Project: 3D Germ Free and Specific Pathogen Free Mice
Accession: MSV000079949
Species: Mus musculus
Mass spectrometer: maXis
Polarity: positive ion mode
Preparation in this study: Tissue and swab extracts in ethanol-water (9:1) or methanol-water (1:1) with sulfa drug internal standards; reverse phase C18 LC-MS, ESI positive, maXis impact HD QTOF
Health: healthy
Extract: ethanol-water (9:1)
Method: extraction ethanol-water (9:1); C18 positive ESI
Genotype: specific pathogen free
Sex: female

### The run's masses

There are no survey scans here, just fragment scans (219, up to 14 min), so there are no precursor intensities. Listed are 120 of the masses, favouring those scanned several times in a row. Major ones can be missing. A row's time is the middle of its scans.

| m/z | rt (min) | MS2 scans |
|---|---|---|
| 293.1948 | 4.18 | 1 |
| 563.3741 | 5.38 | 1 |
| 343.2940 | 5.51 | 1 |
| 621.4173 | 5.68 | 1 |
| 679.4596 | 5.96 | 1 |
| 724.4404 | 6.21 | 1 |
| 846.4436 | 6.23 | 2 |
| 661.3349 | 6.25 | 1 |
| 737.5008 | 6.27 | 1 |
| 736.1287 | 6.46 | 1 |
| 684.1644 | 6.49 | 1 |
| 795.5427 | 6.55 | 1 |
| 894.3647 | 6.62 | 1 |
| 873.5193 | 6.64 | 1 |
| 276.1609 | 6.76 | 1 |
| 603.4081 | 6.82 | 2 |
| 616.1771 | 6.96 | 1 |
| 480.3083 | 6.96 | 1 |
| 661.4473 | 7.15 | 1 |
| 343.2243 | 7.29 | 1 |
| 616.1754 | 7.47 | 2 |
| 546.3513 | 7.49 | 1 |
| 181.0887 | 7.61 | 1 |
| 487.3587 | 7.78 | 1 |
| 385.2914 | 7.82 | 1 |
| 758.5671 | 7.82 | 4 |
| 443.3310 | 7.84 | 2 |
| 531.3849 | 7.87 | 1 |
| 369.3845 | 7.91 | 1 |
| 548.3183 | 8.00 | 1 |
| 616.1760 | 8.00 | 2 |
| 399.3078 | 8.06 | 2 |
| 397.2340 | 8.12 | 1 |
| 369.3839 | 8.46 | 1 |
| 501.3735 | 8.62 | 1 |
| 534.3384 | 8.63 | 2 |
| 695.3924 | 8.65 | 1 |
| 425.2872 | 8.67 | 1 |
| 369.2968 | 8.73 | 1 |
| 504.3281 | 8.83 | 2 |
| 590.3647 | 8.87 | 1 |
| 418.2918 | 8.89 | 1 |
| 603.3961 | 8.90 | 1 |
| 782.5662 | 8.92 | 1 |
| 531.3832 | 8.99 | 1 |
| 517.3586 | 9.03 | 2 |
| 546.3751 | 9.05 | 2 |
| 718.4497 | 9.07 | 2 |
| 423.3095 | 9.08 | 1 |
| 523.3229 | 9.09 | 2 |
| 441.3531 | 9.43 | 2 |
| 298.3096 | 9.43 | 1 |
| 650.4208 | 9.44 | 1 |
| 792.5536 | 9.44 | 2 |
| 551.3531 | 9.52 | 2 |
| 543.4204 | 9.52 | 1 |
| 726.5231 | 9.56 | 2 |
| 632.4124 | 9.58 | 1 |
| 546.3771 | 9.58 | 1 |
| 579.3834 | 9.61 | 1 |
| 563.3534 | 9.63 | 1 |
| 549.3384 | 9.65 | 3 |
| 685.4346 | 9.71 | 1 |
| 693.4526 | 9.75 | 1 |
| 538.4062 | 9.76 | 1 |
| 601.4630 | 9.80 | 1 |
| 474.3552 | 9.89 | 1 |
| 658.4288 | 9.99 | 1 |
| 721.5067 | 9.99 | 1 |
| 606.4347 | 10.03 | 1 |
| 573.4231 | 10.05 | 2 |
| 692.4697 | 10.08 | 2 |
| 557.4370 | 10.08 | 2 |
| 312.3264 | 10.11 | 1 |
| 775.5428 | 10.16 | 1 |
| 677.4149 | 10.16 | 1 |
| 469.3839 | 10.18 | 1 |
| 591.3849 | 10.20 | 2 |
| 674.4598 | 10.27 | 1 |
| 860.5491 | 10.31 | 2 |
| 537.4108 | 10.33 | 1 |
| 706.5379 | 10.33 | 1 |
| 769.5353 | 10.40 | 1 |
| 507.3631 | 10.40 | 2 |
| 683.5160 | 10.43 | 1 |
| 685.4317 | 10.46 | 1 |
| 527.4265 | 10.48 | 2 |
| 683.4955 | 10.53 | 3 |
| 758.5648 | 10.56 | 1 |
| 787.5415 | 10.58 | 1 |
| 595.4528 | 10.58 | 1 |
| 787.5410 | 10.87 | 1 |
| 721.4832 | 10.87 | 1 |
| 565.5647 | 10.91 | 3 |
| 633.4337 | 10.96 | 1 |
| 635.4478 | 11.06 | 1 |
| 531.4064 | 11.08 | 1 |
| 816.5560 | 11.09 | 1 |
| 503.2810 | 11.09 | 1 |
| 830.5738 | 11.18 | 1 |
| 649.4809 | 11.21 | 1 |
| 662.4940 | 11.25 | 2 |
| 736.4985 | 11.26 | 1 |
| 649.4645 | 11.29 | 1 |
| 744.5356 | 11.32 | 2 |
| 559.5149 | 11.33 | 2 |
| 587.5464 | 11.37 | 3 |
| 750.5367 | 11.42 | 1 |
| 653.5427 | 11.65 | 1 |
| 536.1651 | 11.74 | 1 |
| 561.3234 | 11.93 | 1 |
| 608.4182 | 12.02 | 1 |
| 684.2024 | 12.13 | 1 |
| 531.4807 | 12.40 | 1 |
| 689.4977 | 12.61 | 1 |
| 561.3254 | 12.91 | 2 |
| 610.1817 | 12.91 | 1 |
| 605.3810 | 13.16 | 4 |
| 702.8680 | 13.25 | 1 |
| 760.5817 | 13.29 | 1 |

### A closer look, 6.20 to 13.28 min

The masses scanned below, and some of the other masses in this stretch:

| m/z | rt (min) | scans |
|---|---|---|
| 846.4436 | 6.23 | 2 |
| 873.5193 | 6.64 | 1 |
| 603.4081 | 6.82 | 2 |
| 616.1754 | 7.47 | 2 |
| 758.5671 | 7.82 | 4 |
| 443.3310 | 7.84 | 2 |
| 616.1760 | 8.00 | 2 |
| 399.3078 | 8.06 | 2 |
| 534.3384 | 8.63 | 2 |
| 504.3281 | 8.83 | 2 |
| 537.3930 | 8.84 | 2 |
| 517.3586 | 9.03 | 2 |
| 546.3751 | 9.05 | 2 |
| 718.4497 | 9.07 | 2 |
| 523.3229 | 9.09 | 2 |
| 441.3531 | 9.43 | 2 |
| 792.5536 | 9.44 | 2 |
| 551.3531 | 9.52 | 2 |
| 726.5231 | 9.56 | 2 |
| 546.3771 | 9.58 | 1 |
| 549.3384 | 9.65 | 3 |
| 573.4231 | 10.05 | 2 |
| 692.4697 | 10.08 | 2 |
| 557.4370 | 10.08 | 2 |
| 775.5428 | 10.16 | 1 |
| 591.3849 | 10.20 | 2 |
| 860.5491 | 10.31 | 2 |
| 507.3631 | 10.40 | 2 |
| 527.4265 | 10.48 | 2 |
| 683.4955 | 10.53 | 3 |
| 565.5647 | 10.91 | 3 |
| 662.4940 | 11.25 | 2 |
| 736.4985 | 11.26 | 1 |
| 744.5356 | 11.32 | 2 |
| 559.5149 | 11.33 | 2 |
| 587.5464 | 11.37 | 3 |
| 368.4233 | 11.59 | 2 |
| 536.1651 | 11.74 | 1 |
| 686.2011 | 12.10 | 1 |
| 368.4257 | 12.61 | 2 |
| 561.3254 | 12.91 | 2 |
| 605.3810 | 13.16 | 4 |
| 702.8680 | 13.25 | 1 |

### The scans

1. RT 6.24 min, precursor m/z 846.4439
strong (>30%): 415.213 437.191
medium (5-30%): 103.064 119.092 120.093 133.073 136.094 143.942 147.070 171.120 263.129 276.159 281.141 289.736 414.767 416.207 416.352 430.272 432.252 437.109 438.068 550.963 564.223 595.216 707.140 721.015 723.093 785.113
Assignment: Tentative composition C48H64NO12+. This ion alone may not settle the call.

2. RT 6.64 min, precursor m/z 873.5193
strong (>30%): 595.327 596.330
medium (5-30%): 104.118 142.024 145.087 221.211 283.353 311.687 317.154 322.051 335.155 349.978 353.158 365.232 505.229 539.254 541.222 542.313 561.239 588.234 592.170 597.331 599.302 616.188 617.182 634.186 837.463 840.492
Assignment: Low-mass fragments fit 145.087 C7H13O3+, 104.118 C4H14N3+.

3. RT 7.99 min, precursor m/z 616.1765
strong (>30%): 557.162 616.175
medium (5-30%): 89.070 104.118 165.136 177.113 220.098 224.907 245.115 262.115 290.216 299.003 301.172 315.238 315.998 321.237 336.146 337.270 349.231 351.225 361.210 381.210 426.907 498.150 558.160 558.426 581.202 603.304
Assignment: Low-mass fragments fit 104.118 C4H14N3+, 89.070 C3H9N2O+.

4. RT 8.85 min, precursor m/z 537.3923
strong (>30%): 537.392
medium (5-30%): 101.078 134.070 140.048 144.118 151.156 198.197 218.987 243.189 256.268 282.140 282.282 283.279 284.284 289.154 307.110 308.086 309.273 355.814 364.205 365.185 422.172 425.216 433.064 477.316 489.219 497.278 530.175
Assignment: Tentative composition C35H53O4+. Some main peaks are unassigned, so the spectrum may be mixed.

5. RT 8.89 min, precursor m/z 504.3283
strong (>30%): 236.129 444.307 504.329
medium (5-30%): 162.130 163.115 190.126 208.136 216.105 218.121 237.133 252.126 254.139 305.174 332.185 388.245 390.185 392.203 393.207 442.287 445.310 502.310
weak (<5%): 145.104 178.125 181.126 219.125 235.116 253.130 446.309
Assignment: C27H47NNaO6+; most likely C27H47NO6 as [M+Na]+. No structure assigned. A better scan would help confirm this.

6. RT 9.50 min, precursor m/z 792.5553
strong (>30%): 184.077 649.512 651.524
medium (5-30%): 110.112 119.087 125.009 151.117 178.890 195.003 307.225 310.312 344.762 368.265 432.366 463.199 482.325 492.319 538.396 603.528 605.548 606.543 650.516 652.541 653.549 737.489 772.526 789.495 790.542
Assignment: Tentative composition C45H79NO8P+. Class: Glycerophospholipids.

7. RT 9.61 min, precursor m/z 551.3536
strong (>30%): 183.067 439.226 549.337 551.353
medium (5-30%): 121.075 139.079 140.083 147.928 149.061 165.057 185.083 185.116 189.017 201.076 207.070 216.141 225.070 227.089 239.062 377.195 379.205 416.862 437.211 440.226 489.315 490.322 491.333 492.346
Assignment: Tentative composition C29H52NaO8+. A better scan would help confirm this.

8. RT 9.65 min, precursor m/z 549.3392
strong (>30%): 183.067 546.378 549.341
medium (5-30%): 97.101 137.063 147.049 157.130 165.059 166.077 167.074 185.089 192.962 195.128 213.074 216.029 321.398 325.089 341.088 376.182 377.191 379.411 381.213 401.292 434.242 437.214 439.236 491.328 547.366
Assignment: Low-mass fragments fit 97.101 C7H13+.

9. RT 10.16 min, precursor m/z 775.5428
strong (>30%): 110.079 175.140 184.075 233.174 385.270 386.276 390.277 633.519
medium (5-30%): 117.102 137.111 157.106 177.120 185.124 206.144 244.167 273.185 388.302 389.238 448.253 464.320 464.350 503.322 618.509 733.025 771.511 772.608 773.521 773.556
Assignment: Low-mass fragments fit 117.102 C5H13N2O+.

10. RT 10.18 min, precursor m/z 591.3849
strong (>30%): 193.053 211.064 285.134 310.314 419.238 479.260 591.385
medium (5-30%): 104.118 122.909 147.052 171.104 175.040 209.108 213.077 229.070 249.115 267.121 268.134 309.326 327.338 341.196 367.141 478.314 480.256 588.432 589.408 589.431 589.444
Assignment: Tentative composition C34H55O8+. A better scan would help confirm this. Some main peaks are unassigned, so the spectrum may be mixed.

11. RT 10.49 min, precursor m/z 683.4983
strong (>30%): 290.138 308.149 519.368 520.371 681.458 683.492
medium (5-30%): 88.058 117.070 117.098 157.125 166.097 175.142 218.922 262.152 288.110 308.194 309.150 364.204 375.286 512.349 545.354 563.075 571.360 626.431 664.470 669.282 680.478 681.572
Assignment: Low-mass fragments fit 166.097 C8H12N3O+, 117.070 C9H9+.

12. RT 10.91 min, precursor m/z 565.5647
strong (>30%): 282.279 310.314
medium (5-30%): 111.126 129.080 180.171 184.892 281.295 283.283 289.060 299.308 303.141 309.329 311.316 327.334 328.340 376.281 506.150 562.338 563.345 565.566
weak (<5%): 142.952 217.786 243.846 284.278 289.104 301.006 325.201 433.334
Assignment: Tentative composition C36H73N2O2+.
Possible structures for C36H72N2O2 [M+H]+ (probability): N-[2-(hexadecanoylamino)ethyl]octadecanamide, CCCCCCCCCCCCCCCCCC(=O)NCCNC(=O)CCCCCCCCCCCCCCC 20% | N-[4-(hexadecanoylamino)butyl]hexadecanamide, CCCCCCCCCCCCCCCC(=O)NCCCCNC(=O)CCCCCCCCCCCCCCC 8% | not listed 72%

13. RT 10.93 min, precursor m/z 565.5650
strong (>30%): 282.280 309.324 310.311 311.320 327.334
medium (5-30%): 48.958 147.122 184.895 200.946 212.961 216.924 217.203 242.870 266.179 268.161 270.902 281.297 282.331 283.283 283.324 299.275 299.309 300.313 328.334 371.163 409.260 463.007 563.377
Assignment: Tentative composition C36H73N2O2+.
Possible structures for C36H72N2O2 [M+H]+ (probability): N-[2-(hexadecanoylamino)ethyl]octadecanamide, CCCCCCCCCCCCCCCCCC(=O)NCCNC(=O)CCCCCCCCCCCCCCC 22% | N-[4-(hexadecanoylamino)butyl]hexadecanamide, CCCCCCCCCCCCCCCC(=O)NCCCCNC(=O)CCCCCCCCCCCCCCC 12% | not listed 66%

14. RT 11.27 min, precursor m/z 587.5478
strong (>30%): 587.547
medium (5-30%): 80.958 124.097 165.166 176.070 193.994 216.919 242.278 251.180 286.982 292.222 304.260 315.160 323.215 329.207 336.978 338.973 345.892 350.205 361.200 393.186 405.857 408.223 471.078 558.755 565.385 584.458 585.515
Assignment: Tentative composition C36H72N2NaO2+. This ion alone may not settle the call.

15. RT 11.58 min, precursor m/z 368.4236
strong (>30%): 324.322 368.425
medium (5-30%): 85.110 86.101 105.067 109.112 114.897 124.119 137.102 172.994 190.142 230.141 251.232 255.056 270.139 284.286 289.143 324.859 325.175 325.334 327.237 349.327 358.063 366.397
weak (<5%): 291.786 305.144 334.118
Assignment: Tentative composition C25H54N+. A better scan would help confirm this. Some main peaks are unassigned, so the spectrum may be mixed.

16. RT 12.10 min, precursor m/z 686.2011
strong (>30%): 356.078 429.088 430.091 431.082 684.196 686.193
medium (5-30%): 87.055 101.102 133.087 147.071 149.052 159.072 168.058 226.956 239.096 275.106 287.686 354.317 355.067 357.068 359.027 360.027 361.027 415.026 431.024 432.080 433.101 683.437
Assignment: Low-mass fragments fit 87.055 C3H7N2O+.

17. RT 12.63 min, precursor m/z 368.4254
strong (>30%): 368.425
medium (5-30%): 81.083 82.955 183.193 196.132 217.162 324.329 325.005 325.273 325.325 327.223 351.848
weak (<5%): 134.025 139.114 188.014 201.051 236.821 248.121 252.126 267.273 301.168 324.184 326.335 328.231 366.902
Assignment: Tentative composition C25H54N+. A better scan would help confirm this.

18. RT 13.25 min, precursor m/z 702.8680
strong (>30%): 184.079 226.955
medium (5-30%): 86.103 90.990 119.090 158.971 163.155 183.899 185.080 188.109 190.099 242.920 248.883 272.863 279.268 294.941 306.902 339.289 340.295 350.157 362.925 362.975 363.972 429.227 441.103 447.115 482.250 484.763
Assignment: Low-mass fragments fit 163.155 C6H19N4O+.

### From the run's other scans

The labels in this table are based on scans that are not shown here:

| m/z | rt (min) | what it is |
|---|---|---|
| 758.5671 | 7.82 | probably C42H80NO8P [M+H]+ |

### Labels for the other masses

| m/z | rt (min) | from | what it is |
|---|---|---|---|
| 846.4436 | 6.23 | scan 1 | tentatively C48H64NO12+ |
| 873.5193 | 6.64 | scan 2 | unknown |
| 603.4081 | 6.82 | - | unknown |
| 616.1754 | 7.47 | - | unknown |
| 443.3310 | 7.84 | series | likely a PEG-type polymer or detergent, one of a series with steps of C2H4O |
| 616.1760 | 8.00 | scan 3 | unknown |
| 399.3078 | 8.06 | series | likely a PEG-type polymer or detergent, one of a series with steps of C2H4O |
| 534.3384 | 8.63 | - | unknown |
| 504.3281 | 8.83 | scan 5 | probably C27H47NO6 [M+Na]+ |
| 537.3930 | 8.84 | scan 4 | tentatively C35H53O4+ (the spectrum may be mixed) |
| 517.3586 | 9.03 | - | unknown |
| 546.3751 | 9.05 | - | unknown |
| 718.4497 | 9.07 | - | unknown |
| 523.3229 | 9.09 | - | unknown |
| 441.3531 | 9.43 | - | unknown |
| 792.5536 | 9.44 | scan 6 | tentatively C45H79NO8P+ |
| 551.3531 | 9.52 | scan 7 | tentatively C29H52NaO8+ |
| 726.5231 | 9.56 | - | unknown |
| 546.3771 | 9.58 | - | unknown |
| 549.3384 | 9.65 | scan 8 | unknown |
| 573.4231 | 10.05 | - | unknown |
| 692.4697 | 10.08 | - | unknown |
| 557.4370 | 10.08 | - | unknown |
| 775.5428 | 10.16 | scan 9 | unknown |
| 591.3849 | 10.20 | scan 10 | tentatively C34H55O8+ (the spectrum may be mixed) |
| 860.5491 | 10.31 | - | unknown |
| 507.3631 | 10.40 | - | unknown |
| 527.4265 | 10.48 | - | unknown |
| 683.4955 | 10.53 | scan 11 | unknown |
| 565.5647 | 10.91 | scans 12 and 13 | tentatively C36H73N2O2+ |
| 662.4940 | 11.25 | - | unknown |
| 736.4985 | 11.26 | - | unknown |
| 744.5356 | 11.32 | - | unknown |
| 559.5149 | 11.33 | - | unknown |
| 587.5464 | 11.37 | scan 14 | tentatively C36H72N2NaO2+ |
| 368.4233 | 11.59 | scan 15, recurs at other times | tentatively C25H54N+ (the spectrum may be mixed) (perhaps background, or a peak's tail) |
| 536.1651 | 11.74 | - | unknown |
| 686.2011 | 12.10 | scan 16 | unknown |
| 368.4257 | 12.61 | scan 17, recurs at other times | tentatively C25H54N+ (perhaps background, or a peak's tail) |
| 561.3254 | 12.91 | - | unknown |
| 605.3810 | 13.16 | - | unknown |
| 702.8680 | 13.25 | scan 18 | unknown |